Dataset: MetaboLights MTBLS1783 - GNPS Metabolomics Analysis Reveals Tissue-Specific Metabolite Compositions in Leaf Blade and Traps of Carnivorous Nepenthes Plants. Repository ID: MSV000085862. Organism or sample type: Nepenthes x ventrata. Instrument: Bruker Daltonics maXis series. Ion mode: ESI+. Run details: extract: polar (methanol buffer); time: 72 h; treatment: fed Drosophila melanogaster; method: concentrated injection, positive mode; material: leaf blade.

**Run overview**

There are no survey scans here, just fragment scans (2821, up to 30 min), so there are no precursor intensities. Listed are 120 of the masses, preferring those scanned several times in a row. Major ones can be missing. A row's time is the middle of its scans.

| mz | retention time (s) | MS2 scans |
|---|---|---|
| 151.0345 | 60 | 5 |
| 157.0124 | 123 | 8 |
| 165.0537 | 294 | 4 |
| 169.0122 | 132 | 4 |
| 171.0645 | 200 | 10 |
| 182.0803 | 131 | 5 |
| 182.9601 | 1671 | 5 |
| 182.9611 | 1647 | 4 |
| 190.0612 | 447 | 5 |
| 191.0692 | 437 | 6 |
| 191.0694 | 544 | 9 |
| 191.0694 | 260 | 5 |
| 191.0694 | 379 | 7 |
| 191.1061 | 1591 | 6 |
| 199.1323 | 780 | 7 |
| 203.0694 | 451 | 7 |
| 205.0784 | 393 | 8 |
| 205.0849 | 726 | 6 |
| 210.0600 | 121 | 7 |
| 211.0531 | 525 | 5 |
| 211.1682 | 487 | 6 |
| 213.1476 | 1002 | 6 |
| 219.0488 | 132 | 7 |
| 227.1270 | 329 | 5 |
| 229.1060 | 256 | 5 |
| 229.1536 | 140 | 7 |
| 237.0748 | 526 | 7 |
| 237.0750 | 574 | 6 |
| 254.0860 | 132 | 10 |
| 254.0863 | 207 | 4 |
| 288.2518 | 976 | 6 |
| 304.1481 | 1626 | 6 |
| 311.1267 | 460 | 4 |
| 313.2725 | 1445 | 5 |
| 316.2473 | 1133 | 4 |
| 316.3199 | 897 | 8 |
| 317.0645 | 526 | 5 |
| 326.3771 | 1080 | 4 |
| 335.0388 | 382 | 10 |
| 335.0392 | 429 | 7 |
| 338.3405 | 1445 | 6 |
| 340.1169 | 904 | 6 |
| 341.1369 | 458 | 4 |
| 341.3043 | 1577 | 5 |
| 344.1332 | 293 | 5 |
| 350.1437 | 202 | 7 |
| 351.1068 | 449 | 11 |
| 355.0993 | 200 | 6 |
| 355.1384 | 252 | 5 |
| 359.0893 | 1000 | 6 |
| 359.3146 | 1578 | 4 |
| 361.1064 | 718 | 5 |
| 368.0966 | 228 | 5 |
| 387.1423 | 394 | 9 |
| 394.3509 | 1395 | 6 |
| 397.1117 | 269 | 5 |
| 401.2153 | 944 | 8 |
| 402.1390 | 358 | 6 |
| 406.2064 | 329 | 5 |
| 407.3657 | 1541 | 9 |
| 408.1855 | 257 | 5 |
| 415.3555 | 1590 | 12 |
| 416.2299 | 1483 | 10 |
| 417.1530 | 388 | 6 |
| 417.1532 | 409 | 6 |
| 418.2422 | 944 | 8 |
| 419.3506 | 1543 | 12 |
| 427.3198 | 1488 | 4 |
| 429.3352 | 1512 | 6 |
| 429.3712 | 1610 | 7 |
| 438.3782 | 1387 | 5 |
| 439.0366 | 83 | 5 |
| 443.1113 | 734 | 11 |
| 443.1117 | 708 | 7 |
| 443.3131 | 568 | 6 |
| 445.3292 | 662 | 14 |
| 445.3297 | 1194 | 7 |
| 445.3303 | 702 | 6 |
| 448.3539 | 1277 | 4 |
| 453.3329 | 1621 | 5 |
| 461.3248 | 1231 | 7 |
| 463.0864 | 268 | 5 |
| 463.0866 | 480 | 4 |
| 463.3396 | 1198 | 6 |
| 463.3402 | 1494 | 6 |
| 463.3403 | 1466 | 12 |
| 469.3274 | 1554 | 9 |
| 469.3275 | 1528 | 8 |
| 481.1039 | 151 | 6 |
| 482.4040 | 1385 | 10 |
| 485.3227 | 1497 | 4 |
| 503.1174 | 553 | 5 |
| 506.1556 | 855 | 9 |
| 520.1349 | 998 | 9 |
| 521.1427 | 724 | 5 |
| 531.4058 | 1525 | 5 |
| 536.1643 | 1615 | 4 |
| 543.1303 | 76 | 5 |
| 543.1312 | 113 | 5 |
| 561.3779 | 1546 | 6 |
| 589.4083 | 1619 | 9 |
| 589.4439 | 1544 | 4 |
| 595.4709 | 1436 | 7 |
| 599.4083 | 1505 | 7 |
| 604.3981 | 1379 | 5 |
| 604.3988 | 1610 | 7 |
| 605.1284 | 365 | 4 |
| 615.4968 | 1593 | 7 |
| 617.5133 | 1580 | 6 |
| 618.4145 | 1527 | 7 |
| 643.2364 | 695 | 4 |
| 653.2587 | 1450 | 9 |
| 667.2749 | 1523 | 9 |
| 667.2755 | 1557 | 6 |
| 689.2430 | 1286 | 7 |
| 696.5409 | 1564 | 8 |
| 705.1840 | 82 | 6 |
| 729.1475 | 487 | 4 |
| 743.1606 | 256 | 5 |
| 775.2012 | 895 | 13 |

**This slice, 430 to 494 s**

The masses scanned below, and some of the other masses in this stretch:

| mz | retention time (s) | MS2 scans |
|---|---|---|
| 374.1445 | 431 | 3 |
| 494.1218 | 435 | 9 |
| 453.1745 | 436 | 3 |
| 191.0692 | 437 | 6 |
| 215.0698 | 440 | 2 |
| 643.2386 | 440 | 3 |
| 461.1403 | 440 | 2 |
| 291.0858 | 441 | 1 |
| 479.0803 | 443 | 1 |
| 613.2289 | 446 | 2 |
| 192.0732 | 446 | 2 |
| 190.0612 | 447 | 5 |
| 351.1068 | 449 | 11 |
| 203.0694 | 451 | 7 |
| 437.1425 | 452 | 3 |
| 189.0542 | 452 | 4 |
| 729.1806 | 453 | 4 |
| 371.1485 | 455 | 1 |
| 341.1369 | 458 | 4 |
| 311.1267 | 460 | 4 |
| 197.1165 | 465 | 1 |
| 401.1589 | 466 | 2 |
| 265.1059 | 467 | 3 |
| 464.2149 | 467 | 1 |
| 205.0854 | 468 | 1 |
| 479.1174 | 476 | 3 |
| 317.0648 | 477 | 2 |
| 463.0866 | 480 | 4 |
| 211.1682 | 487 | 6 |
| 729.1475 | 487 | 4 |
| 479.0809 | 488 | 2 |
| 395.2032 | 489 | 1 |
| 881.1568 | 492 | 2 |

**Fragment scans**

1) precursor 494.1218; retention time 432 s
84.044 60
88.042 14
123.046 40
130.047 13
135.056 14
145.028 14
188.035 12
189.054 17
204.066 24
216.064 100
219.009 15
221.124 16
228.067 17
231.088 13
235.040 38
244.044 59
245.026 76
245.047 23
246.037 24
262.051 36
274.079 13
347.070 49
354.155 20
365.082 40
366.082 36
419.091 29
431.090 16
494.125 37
Ion formula probably C21H24N3O9S+.
Chance of each structure for C21H23N3O9S [M+H]+: CC1=C(SCC(NC(=O)CCC(N)C(=O)O)C(=O)NCC(=O)O)C(=O)c2c(O)cccc2C1=O (0.12); other (0.88)
Fragment ions: 84.044 C4H6NO+; 145.028 C9H5O2+; 189.054 C11H9O3+; 219.009 C9H5N3O2S+•; 231.088 C13H13NO3+•; 235.040 C10H9N3O2S+•; 244.044 C9H10NO7+; 245.026 C13H9O3S+; 347.070 C19H13N3O2S+•; 354.155 C20H22N2O4+•; 365.082 C19H15N3O3S+•; 366.082 C16H16NO9+; 419.091 C19H19N2O7S+ loss of C2H5NO2; 431.090 C20H19N2O7S+ loss of CH5NO2; 494.125 C21H24N3O9S+ precursor

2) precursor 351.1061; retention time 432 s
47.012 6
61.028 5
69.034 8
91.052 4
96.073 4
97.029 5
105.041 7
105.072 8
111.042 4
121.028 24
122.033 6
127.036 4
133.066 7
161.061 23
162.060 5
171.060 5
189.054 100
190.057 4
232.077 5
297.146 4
Ion formula probably C17H19O8+. This scan alone may not settle the call.
Fragment ions: 47.012 CH3O2+; 61.028 C2H5O2+; 69.034 C4H5O+; 121.028 C7H5O2+; 189.054 C11H9O3+

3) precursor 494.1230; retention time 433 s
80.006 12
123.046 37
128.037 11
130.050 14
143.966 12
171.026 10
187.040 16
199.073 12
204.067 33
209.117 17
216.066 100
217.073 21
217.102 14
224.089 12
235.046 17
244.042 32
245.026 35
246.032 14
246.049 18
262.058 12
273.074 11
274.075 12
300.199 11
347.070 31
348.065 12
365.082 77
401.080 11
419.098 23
Ion formula probably C21H24N3O9S+. This scan alone may not settle the call.
Chance of each structure for C21H23N3O9S [M+H]+: CC1=C(SCC(NC(=O)CCC(N)C(=O)O)C(=O)NCC(=O)O)C(=O)c2c(O)cccc2C1=O (0.27); other (0.73)
Fragment ions: 130.050 C5H8NO3+; 171.026 C11H7S+; 187.040 C6H9N3O2S+•; 199.073 C11H9N3O+•; 204.067 C14H8N2+•; 209.117 C12H17O3+; 216.066 C12H10NO3+; 217.073 C12H11NO3+•; 235.046 C11H9NO5+•; 244.042 C13H10NO2S+; 245.026 C13H9O3S+; 262.058 C6H16NO8S+; 274.075 C11H16NO5S+; 347.070 C16H15N2O5S+; 365.082 C19H15N3O3S+•; 401.080 C19H17N2O6S+ loss of C2H7NO3; 419.098 C15H21N3O9S+•

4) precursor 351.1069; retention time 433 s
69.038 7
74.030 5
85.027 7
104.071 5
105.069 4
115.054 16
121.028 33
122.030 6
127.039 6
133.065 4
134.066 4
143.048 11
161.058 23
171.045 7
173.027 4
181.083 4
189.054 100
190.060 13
Ion formula probably C17H19O8+. This scan alone may not settle the call.
Fragment ions: 115.054 C9H7+; 121.028 C7H5O2+; 127.039 C6H7O3+; 133.065 C9H9O+; 143.048 C10H7O+; 189.054 C11H9O3+

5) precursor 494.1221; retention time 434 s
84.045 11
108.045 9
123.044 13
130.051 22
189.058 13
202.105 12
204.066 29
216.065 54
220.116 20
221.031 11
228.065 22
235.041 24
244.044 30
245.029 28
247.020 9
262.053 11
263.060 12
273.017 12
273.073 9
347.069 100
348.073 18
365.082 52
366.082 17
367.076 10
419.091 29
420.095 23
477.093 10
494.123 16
Ion formula probably C21H24N3O9S+.
Chance of each structure for C21H23N3O9S [M+H]+: CC1=C(SCC(NC(=O)CCC(N)C(=O)O)C(=O)NCC(=O)O)C(=O)c2c(O)cccc2C1=O (0.12); other (0.88)
Fragment ions: 84.045 C4H6NO+; 108.045 C6H6NO+; 123.044 C7H7O2+; 189.058 C8H13O3S+; 204.066 C11H10NO3+; 221.031 C10H7NO5+•; 244.044 C9H10NO7+; 245.029 C9H9O8+; 262.053 C13H12NO3S+; 273.017 C9H9N2O6S+; 347.069 C16H15N2O5S+; 365.082 C19H15N3O3S+•; 366.082 C16H16NO9+; 367.076 C15H15N2O9+; 419.091 C19H19N2O7S+ loss of C2H5NO2; 420.095 C19H20N2O7S+•; 477.093 C21H21N2O9S+ loss of NH3; 494.123 C21H24N3O9S+ precursor

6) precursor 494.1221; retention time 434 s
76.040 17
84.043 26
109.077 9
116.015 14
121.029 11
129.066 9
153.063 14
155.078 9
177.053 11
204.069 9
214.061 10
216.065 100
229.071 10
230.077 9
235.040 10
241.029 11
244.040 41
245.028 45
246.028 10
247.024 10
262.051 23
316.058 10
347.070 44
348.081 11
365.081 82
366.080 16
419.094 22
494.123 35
Ion formula probably C21H24N3O9S+.
Chance of each structure for C21H23N3O9S [M+H]+: CC1=C(SCC(NC(=O)CCC(N)C(=O)O)C(=O)NCC(=O)O)C(=O)c2c(O)cccc2C1=O (0.12); other (0.88)
Fragment ions: 76.040 C2H6NO2+; 84.043 C4H6NO+; 177.053 C8H7N3O2+•; 204.069 C8H14NO3S+; 229.071 C10H13O6+; 230.077 C8H12N3O5+; 245.028 C9H9O8+; 247.024 C12H7O6+; 347.070 C16H15N2O5S+; 348.081 C15H14N3O7+; 365.081 C19H15N3O3S+•; 419.094 C18H17N3O9+•; 494.123 C21H24N3O9S+ precursor

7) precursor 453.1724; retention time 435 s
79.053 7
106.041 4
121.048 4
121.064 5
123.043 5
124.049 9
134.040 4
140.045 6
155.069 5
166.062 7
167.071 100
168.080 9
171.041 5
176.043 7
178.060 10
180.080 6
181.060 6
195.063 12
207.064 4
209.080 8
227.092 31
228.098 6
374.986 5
Ion formula probably C22H29O10+. This scan alone may not settle the call.

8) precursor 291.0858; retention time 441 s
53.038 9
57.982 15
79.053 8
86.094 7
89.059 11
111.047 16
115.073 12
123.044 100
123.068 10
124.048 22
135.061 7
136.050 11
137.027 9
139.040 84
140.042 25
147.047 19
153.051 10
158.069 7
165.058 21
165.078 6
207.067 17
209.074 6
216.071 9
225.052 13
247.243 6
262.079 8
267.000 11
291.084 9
Tentatively epicatechin, Oc1cc(O)c2c(c1)OC(c1ccc(O)c(O)c1)C(O)C2 or a related isomer (C15H14O6, [M+H]+).

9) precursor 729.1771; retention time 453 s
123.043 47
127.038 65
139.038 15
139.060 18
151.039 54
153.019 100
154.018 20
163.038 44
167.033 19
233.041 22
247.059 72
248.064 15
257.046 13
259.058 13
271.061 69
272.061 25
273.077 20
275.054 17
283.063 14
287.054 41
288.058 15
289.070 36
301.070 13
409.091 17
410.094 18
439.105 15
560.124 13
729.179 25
Likely formula C38H32O15 ([M+H]+, ion C38H33O15+).
Fragment ions: 127.038 C6H7O3+; 139.038 C7H7O3+; 139.060 C4H11O5+; 151.039 C8H7O3+; 153.019 C7H5O4+; 163.038 C9H7O3+; 167.033 C8H7O4+; 247.059 C13H11O5+; 271.061 C15H11O5+; 275.054 C14H11O6+; 287.054 C15H11O6+; 289.070 C15H13O6+; 301.070 C16H13O6+; 409.091 C22H17O8+; 560.124 C37H20O6+•; 729.179 C38H33O15+ precursor

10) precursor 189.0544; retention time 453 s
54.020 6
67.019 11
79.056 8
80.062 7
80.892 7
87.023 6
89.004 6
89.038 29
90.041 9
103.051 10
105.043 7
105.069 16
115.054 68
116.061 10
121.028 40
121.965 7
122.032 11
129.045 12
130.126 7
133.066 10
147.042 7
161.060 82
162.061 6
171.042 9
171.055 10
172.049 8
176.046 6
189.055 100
Composition C11H9O3+; not identified further. This scan alone may not settle the call.

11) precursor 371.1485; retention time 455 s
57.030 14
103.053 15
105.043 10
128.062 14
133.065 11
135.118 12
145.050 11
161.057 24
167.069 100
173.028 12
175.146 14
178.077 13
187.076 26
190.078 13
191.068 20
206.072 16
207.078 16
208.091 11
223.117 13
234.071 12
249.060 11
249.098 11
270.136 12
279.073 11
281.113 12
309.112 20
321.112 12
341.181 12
Ion formula probably C21H23O6+. This scan alone may not settle the call.

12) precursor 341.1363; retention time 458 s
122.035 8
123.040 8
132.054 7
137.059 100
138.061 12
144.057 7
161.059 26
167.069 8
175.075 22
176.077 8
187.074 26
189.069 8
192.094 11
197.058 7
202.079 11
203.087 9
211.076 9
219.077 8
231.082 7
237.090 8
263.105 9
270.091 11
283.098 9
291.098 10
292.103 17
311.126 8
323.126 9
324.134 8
Composition C20H21O5+; not identified further.
Fragment ions: 137.059 C8H9O2+; 161.059 C10H9O2+; 167.069 C9H11O3+; 175.075 C11H11O2+; 187.074 C12H11O2+; 189.069 C15H9+; 237.090 C16H13O2+; 263.105 C18H15O2+ loss of C2H6O3; 311.126 C19H19O4+ loss of CH2O; 323.126 C20H19O4+ loss of H2O

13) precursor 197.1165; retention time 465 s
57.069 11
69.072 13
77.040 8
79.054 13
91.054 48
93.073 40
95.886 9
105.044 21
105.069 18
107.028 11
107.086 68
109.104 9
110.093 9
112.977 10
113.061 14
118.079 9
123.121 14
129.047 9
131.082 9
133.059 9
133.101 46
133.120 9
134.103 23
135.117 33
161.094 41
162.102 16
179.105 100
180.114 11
Likely formula C11H16O3 ([M+H]+, ion C11H17O3+).
Chance of each structure for C11H16O3 [M+H]+: Loliolide, CC1(C)CC(O)CC2(C)OC(=O)C=C12 (0.31); 2-hydroxy-8-methyl-10-oxatricyclo[5.4.0.04,8]undecan-9-one, CC12C(=O)OCC3C(O)CC1CCC32 (0.08); 8-hydroxy-5,5-dimethyl-4-oxatricyclo[5.2.1.02,6]decan-3-one, CC1(C)OC(=O)C2C3CC(O)C(C3)C21 (0.06); CC(C)(O)C1C2CC3OC(=O)C1C3C2 (0.03); other (0.52)
Fragment ions: 57.069 C4H9+; 79.054 C6H7+; 91.054 C7H7+; 105.069 C8H9+ loss of C3H8O3; 107.086 C8H11+ loss of C3H6O3; 133.101 C10H13+ loss of CH2O2 + H2O; 135.117 C10H15+ loss of CH2O3; 179.105 C11H15O2+ loss of H2O; 180.114 C11H16O2+•

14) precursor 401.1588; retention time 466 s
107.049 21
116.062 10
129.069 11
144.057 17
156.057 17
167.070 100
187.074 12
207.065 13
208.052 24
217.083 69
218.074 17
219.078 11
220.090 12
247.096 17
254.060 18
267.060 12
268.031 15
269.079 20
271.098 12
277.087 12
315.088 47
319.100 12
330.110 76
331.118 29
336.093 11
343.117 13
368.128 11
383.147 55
Ion formula probably C22H25O7+. Class: Furanoid lignans.
Fragment ions: 107.049 C7H7O+; 116.062 C9H8+•; 129.069 C10H9+; 144.057 C10H8O+•; 156.057 C11H8O+•; 167.070 C9H11O3+; 207.065 C11H11O4+; 208.052 C14H8O2+•; 247.096 C14H15O4+; 269.079 C16H13O4+; 330.110 C18H18O6+•; 331.118 C18H19O6+ loss of C4H6O; 343.117 C19H19O6+ loss of C3H6O; 383.147 C22H23O6+ loss of H2O

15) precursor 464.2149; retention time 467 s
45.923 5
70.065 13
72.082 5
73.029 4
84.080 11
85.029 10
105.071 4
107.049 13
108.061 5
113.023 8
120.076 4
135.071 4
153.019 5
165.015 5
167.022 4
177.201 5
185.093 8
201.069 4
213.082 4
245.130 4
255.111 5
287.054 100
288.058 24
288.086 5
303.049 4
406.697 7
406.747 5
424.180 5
Small ions: 113.023 C5H5O3+, 85.029 C4H5O2+, 84.080 C5H10N+, 70.065 C4H8N+.

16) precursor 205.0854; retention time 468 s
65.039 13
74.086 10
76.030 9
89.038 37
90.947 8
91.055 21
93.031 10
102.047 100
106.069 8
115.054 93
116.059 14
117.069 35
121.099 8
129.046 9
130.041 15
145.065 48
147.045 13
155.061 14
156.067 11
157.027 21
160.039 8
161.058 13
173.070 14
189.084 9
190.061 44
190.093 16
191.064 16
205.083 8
Ion formula probably C12H13O3+.
Fragment ions: 89.038 C7H5+; 91.055 C7H7+; 102.047 C8H6+•; 115.054 C9H7+ loss of C3H6O3; 117.069 C9H9+ loss of C3H4O3; 130.041 C9H6O+•; 145.065 C10H9O+ loss of C2H4O2; 161.058 C10H9O2+ loss of C2H4O; 205.083 C12H13O3+ precursor

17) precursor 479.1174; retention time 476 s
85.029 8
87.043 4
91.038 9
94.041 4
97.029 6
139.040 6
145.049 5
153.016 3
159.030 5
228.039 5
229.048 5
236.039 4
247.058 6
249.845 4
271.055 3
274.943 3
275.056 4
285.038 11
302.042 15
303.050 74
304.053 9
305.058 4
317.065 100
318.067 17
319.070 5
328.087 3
[M+H]+ of C22H22O12. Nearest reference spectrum Isorhamnetin-3-O-glucoside, COc1cc(-c2oc3cc(O)cc(O)c3c(=O)c2OC2OC(CO)C(O)C(O)C2O)ccc1O; the fit is partial, so an isomer is as likely.
Fragment ions: 85.029 C4H5O2+; 87.043 C4H7O2+; 91.038 C3H7O3+; 97.029 C5H5O2+; 145.049 C6H9O4+; 229.048 C13H9O4+; 285.038 C15H9O6+; 302.042 C15H10O7+•; 303.050 C15H11O7+; 317.065 C16H13O7+

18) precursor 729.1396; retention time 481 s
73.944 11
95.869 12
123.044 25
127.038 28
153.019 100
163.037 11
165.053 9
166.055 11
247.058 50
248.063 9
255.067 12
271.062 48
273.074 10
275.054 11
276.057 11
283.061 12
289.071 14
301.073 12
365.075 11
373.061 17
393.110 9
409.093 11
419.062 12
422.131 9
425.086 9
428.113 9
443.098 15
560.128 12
Composition C37H29O16+; not identified further. This scan alone may not settle the call.

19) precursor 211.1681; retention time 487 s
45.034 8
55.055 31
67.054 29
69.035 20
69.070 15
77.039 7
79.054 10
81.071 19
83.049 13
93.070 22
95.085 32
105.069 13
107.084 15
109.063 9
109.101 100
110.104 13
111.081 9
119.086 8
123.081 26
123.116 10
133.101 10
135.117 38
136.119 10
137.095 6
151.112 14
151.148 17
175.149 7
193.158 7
Composition C13H23O2+; not identified further.
Fragment ions: 45.034 C2H5O+; 55.055 C4H7+; 67.054 C5H7+; 69.070 C5H9+; 77.039 C6H5+; 79.054 C6H7+; 83.049 C5H7O+; 93.070 C7H9+; 95.085 C7H11+; 105.069 C8H9+; 107.084 C8H11+; 109.101 C8H13+; 123.081 C8H11O+ loss of C5H12O; 123.116 C9H15+ loss of C4H8O2; 133.101 C10H13+; 135.117 C10H15+ loss of C3H8O2; 137.095 C9H13O+ loss of C4H10O; 151.112 C10H15O+ loss of C3H8O; 151.148 C11H19+ loss of C2H4O2; 193.158 C13H21O+ loss of H2O

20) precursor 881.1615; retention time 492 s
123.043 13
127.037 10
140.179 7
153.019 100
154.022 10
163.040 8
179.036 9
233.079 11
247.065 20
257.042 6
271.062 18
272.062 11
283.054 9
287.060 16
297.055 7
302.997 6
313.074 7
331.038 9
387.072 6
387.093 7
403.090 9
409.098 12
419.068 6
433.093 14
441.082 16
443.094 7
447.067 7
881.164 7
Ion formula probably C34H41O25S+.
Fragment ions: 123.043 C7H7O2+; 179.036 C6H11O4S+; 233.079 C13H13O4+; 247.065 C6H15O10+; 271.062 C12H15O5S+; 287.060 C8H15O11+; 302.997 C10H7O11+; 313.074 C14H17O6S+; 387.072 C16H19O9S+; 387.093 C13H23O11S+; 403.090 C13H23O12S+; 433.093 C21H21O8S+; 881.164 C34H41O25S+ precursor

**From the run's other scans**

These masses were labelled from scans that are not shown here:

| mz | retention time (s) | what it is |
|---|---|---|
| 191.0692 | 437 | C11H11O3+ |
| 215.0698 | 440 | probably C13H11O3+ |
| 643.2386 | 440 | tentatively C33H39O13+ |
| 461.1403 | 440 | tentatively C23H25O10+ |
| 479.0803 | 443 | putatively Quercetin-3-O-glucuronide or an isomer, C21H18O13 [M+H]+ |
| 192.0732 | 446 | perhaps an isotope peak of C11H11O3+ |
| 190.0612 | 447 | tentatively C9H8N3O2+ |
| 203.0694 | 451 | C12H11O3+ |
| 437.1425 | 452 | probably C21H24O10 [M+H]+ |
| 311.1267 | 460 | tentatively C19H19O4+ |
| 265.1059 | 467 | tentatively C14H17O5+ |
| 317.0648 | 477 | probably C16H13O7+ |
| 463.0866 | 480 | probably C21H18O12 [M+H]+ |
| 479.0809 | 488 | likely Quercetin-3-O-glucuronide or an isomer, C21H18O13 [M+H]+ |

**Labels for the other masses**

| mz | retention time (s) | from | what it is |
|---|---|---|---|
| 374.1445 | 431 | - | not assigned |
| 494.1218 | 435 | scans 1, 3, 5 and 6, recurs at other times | tentatively C21H24N3O9S+ (perhaps background, or a peak's tail) |
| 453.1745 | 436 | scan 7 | tentatively C22H29O10+ |
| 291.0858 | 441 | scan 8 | tentatively epicatechin or an isomer, C15H14O6 [M+H]+ |
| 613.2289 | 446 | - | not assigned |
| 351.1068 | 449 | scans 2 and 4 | tentatively C17H19O8+ |
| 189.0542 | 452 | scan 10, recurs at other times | probably C11H9O3+ (perhaps background, or a peak's tail) |
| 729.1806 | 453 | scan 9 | probably C38H32O15 [M+H]+ |
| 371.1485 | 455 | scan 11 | tentatively C21H23O6+ |
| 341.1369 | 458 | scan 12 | C20H21O5+ |
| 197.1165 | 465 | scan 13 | probably C11H16O3 [M+H]+ |
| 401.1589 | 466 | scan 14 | tentatively C22H25O7+ |
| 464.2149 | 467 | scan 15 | not assigned |
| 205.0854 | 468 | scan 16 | tentatively C12H13O3+ |
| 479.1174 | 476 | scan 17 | tentatively Isorhamnetin-3-O-glucoside or an isomer, C22H22O12 [M+H]+ |
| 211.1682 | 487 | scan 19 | C13H23O2+ |
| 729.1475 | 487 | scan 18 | probably C37H29O16+ |
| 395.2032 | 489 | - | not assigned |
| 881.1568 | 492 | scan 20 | tentatively C34H41O25S+ |